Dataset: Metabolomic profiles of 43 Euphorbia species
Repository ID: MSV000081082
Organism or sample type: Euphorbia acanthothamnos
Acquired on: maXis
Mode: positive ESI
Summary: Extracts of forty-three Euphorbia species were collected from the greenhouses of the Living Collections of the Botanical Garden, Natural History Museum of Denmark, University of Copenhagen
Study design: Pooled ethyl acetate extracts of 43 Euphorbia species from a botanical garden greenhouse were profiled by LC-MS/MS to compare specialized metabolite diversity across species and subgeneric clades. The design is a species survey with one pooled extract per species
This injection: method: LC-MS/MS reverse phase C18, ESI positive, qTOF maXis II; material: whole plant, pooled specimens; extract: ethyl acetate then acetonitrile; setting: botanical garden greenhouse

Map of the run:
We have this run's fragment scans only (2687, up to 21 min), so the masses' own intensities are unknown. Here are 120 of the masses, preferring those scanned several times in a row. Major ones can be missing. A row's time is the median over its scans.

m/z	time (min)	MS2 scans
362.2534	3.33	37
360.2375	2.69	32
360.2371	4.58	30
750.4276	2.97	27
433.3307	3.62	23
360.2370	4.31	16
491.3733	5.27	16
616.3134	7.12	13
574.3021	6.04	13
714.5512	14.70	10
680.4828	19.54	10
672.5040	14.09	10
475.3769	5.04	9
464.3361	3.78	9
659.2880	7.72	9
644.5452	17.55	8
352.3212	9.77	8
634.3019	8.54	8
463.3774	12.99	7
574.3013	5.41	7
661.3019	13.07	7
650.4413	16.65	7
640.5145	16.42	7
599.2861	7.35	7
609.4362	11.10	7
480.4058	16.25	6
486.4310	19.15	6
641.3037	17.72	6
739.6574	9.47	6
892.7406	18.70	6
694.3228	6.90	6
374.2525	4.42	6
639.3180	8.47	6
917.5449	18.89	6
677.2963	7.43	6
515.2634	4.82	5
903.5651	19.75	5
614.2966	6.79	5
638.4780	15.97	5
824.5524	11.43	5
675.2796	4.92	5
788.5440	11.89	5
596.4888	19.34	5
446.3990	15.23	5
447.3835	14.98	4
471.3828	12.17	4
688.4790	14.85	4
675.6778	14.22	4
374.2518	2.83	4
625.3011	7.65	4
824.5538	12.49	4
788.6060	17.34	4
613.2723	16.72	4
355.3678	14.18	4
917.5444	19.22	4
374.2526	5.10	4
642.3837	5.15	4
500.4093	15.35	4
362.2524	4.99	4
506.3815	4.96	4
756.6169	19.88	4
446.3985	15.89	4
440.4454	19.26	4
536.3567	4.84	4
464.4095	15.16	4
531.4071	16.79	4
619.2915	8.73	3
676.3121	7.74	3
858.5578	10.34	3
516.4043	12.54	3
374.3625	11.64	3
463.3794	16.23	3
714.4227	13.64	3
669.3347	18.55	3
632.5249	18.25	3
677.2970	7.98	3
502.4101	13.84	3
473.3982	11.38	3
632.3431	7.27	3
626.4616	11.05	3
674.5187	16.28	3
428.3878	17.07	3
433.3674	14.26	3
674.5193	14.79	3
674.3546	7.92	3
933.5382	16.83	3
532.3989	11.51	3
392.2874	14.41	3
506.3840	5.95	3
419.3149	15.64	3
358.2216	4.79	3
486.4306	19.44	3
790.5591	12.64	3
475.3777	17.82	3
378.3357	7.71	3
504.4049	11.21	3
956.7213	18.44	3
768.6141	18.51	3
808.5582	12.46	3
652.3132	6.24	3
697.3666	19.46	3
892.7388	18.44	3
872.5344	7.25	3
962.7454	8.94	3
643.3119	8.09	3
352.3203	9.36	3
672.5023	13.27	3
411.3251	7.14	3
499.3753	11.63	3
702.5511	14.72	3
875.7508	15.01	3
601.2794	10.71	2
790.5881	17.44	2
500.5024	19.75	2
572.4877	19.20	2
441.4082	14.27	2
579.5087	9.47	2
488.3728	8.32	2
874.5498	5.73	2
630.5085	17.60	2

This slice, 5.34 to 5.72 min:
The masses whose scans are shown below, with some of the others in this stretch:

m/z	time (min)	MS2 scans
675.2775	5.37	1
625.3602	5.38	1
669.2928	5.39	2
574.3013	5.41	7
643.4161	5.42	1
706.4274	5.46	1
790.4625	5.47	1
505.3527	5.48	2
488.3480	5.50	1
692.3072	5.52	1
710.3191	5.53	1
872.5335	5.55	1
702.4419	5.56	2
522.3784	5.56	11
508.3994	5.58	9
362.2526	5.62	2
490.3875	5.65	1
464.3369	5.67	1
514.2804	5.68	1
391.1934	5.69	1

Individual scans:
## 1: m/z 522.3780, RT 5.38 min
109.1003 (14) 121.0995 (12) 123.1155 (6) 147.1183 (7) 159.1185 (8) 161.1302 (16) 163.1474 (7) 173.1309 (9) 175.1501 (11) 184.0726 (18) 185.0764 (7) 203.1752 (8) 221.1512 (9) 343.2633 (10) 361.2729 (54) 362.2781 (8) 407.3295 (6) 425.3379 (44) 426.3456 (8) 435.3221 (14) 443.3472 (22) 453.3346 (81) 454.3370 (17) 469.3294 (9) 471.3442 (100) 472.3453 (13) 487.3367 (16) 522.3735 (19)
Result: C30H52NO6+; most likely C30H48O6 as [M+NH4]+. No structure assigned.

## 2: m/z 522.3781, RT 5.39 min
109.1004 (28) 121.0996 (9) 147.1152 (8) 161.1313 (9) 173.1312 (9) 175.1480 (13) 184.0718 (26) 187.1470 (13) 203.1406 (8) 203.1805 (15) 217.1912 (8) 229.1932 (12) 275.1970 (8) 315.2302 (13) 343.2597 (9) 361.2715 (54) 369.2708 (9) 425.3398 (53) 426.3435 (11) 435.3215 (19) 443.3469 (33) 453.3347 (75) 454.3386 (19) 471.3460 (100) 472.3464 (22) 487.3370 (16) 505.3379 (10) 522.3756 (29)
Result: C30H52NO6+; most likely C30H48O6 as [M+NH4]+. No structure assigned.

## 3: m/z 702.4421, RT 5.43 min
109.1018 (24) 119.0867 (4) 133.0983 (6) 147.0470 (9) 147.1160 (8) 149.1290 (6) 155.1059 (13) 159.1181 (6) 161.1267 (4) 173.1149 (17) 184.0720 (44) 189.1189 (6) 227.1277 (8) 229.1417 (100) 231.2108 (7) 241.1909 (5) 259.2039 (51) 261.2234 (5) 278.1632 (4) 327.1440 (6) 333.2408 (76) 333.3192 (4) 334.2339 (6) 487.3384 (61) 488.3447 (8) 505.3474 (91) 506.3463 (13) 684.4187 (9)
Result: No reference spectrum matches. No formula scored well. Low-mass fragments fit 155.1059 C9H15O2+, 147.1160 C11H15+.

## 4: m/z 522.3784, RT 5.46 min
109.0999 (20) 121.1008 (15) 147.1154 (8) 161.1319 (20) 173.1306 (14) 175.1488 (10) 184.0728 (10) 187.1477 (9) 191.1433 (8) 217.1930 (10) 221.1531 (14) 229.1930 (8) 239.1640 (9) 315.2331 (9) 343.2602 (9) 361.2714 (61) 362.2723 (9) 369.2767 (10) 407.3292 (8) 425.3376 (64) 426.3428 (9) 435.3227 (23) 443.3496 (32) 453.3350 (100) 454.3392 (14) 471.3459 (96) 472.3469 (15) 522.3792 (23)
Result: Composition C30H52NO6+; not identified further.

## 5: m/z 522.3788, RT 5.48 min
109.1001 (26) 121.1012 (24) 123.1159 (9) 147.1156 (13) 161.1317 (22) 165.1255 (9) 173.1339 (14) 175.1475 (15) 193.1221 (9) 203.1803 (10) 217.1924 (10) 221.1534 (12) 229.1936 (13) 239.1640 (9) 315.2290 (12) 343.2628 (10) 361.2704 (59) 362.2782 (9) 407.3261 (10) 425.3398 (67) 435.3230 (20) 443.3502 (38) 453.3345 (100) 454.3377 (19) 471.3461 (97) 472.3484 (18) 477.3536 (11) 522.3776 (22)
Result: C30H52NO6+; most likely C30H48O6 as [M+NH4]+. No structure assigned. Confidence 0.95.
Assigned peaks: 109.1001: C8H13+; 123.1159: C9H15+; 147.1156: C11H15+; 165.1255: C11H17O+; 175.1475: C13H19+; 229.1936: C17H25+; 315.2290: C21H31O2+; 361.2704: C23H37O3+; 425.3398: C29H45O2+; 443.3502: C29H47O3+; 477.3536: C29H49O5+; 522.3776: C30H52NO6+ precursor

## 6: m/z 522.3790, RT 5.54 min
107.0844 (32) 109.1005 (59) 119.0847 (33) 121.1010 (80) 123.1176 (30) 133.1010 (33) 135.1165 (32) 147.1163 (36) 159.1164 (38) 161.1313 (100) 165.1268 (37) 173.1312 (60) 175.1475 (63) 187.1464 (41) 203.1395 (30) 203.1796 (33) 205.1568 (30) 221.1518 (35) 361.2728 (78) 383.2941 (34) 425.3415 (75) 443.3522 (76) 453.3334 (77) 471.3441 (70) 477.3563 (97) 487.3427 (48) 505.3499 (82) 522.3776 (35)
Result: Ion formula probably C30H52NO6+. Confidence 0.89.
Assigned peaks: 107.0844: C8H11+; 109.1005: C8H13+; 119.0847: C9H11+; 133.1010: C10H13+; 135.1165: C10H15+; 147.1163: C11H15+; 159.1164: C12H15+; 165.1268: C11H17O+; 173.1312: C13H17+; 175.1475: C13H19+; 187.1464: C14H19+; 205.1568: C14H21O+; 221.1518: C14H21O2+; 361.2728: C23H37O3+; 477.3563: C29H49O5+; 505.3499: C30H49O6+; 522.3776: C30H52NO6+ precursor

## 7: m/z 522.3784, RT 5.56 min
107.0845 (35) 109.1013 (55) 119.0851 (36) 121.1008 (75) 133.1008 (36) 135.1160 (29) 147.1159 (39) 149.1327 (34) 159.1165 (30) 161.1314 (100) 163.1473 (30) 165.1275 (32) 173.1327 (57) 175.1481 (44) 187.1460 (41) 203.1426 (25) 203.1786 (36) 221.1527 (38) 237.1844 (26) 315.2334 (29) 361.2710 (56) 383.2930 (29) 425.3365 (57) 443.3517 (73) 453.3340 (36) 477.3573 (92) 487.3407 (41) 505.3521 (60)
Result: C30H52NO6+; most likely C30H48O6 as [M+NH4]+. No structure assigned. Confidence 0.78.
Assigned peaks: 107.0845: C8H11+; 109.1013: C8H13+; 119.0851: C9H11+; 133.1008: C10H13+; 135.1160: C10H15+; 147.1159: C11H15+; 159.1165: C12H15+; 163.1473: C12H19+; 187.1460: C14H19+; 203.1426: C14H19O+; 203.1786: C15H23+; 221.1527: C14H21O2+; 237.1844: C15H25O2+; 361.2710: C23H37O3+; 487.3407: C30H47O5+

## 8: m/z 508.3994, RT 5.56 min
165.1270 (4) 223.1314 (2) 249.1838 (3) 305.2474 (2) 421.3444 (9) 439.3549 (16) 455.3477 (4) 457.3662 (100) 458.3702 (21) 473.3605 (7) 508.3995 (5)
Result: C30H54NO5+; most likely C30H50O5 as [M+NH4]+. No structure assigned.

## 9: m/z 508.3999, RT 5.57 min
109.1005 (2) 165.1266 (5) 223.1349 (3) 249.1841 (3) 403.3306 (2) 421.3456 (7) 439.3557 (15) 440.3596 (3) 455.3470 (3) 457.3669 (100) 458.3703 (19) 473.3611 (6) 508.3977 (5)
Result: C30H54NO5+; most likely C30H50O5 as [M+NH4]+. No structure assigned.

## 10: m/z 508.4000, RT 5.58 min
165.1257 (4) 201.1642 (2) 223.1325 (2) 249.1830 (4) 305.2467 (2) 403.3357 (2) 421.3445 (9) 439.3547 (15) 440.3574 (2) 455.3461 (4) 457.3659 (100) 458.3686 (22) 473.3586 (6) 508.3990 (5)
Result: C30H54NO5+; most likely C30H50O5 as [M+NH4]+. No structure assigned.

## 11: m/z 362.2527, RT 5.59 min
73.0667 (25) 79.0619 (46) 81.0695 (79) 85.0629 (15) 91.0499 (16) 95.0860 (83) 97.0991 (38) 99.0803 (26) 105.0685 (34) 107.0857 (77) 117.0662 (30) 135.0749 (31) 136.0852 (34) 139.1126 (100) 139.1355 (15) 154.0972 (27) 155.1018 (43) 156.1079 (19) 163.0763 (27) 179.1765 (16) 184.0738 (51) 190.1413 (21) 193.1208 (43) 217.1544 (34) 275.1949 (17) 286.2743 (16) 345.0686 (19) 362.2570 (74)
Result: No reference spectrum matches. No formula scored well. Low-mass fragments fit 105.0685 C8H9+, 99.0803 C6H11O+, 81.0695 C6H9+.

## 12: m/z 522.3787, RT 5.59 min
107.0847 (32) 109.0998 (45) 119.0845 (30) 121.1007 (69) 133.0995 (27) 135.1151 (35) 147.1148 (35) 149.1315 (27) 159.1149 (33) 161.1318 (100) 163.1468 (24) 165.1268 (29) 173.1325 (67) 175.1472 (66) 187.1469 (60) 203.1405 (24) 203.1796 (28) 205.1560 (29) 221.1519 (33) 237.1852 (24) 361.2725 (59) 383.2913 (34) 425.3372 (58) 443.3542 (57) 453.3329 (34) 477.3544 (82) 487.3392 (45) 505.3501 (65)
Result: C30H52NO6+; most likely C30H48O6 as [M+NH4]+. No structure assigned. Confidence 0.78.
Assigned peaks: 107.0847: C8H11+; 109.0998: C8H13+; 119.0845: C9H11+; 133.0995: C10H13+; 135.1151: C10H15+; 149.1315: C11H17+; 159.1149: C12H15+; 163.1468: C12H19+; 165.1268: C11H17O+; 175.1472: C13H19+; 187.1469: C14H19+; 221.1519: C14H21O2+; 361.2725: C23H37O3+; 425.3372: C29H45O2+; 477.3544: C29H49O5+; 487.3392: C30H47O5+; 505.3501: C30H49O6+

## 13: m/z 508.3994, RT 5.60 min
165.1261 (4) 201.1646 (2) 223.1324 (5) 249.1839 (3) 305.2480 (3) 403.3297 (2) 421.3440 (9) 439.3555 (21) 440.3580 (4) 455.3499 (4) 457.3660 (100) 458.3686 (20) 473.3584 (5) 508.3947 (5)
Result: C30H54NO5+; most likely C30H50O5 as [M+NH4]+. No structure assigned.

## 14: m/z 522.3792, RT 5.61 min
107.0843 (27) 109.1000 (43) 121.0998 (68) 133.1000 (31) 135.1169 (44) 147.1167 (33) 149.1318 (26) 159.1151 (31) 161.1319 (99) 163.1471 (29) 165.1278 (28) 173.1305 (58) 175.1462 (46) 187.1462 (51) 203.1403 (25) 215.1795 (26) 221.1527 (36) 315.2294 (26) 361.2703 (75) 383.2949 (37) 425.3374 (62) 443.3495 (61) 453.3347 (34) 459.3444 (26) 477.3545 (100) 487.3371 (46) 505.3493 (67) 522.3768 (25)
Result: Ion formula probably C30H52NO6+. Confidence 0.89.
Assigned peaks: 107.0843: C8H11+; 109.1000: C8H13+; 133.1000: C10H13+; 135.1169: C10H15+; 147.1167: C11H15+; 149.1318: C11H17+; 159.1151: C12H15+; 163.1471: C12H19+; 173.1305: C13H17+; 175.1462: C13H19+; 187.1462: C14H19+; 221.1527: C14H21O2+; 315.2294: C21H31O2+; 361.2703: C23H37O3+; 425.3374: C29H45O2+; 443.3495: C29H47O3+; 459.3444: C29H47O4+; 477.3545: C29H49O5+; 487.3371: C30H47O5+; 505.3493: C30H49O6+; 522.3768: C30H52NO6+ precursor

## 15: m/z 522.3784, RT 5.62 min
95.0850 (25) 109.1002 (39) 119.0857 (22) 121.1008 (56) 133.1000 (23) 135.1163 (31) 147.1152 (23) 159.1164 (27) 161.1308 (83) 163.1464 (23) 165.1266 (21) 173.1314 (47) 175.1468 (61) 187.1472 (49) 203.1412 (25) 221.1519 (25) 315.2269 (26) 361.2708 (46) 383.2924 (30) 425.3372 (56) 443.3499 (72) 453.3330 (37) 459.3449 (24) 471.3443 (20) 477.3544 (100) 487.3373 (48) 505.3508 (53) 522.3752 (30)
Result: Ion formula probably C30H52NO6+. Confidence 0.89.
Assigned peaks: 95.0850: C7H11+; 109.1002: C8H13+; 119.0857: C9H11+; 133.1000: C10H13+; 135.1163: C10H15+; 147.1152: C11H15+; 159.1164: C12H15+; 163.1464: C12H19+; 165.1266: C11H17O+; 173.1314: C13H17+; 175.1468: C13H19+; 187.1472: C14H19+; 203.1412: C14H19O+; 221.1519: C14H21O2+; 361.2708: C23H37O3+; 425.3372: C29H45O2+; 443.3499: C29H47O3+; 459.3449: C29H47O4+; 477.3544: C29H49O5+; 487.3373: C30H47O5+; 505.3508: C30H49O6+; 522.3752: C30H52NO6+ precursor

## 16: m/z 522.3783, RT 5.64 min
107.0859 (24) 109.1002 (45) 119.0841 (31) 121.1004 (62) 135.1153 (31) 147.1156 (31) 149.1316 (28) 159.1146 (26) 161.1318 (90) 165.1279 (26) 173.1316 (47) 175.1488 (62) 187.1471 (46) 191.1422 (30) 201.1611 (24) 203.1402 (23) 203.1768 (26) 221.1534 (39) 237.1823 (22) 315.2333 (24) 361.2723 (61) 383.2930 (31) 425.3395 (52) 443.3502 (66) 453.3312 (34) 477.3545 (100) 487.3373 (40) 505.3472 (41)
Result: C30H52NO6+; most likely C30H48O6 as [M+NH4]+. No structure assigned. Confidence 0.78.
Assigned peaks: 109.1002: C8H13+; 119.0841: C9H11+; 135.1153: C10H15+; 147.1156: C11H15+; 149.1316: C11H17+; 173.1316: C13H17+; 187.1471: C14H19+; 191.1422: C13H19O+; 361.2723: C23H37O3+; 425.3395: C29H45O2+; 443.3502: C29H47O3+; 477.3545: C29H49O5+; 487.3373: C30H47O5+; 505.3472: C30H49O6+

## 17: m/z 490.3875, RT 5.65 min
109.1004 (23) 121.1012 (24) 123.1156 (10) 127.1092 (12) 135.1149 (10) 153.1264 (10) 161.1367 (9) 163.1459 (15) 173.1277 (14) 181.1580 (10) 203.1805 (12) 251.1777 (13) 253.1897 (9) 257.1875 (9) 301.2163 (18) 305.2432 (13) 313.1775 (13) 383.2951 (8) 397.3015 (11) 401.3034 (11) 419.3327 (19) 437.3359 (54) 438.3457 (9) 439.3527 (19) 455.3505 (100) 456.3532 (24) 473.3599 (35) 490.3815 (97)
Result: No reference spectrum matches. No formula scored well. Neutral losses: NH3 to 473.3599. Low-mass fragments fit 173.1277 C8H17N2O2+, 153.1264 C10H17O+, 123.1156 C9H15+, 109.1004 C8H13+.

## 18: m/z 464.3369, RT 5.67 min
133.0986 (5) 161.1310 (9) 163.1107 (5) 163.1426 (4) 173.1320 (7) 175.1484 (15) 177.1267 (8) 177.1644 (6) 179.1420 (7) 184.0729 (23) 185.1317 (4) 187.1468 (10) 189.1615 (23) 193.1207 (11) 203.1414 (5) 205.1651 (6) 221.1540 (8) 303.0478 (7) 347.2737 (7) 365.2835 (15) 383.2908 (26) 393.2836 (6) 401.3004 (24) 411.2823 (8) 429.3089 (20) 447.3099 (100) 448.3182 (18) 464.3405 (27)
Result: Ion formula probably C27H46NO5+.

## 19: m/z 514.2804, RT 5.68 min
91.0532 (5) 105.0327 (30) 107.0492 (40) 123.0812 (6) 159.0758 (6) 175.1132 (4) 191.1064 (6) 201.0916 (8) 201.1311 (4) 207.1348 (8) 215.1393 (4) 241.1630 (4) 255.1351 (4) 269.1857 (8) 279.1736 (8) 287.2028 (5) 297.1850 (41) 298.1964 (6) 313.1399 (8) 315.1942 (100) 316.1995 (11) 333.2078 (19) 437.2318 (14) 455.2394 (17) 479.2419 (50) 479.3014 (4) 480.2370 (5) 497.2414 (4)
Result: C29H40NO7+; most likely C29H36O7 as [M+NH4]+. No structure assigned. Confidence 0.81. Likely class: Prenol lipids.
Assigned peaks: 91.0532: C7H7+; 105.0327: C7H5O+; 107.0492: C7H7O+; 191.1064: C12H15O2+; 279.1736: C20H23O+; 315.1942: C20H27O3+; 333.2078: C23H27NO+•; 455.2394: C27H35O6+; 479.2419: C29H35O6+; 480.2370: C28H34NO6+

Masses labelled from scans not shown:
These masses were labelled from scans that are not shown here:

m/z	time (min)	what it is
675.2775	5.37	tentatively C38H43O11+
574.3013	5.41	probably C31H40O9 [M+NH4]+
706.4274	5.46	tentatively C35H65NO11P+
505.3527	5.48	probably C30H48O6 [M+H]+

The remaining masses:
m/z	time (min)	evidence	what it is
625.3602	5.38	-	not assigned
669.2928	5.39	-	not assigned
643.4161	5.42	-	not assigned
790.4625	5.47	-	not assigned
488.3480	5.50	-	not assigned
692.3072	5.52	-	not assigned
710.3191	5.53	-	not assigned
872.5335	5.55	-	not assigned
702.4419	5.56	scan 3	not assigned
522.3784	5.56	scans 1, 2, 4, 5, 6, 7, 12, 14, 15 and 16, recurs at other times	probably C30H48O6 [M+NH4]+ (perhaps background, or a peak's tail)
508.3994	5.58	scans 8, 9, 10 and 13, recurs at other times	probably C30H50O5 [M+NH4]+ (perhaps background, or a peak's tail)
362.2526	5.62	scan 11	not assigned
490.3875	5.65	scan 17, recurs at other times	not assigned (perhaps background, or a peak's tail)
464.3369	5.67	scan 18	tentatively C27H46NO5+
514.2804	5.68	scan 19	probably C29H36O7 [M+NH4]+
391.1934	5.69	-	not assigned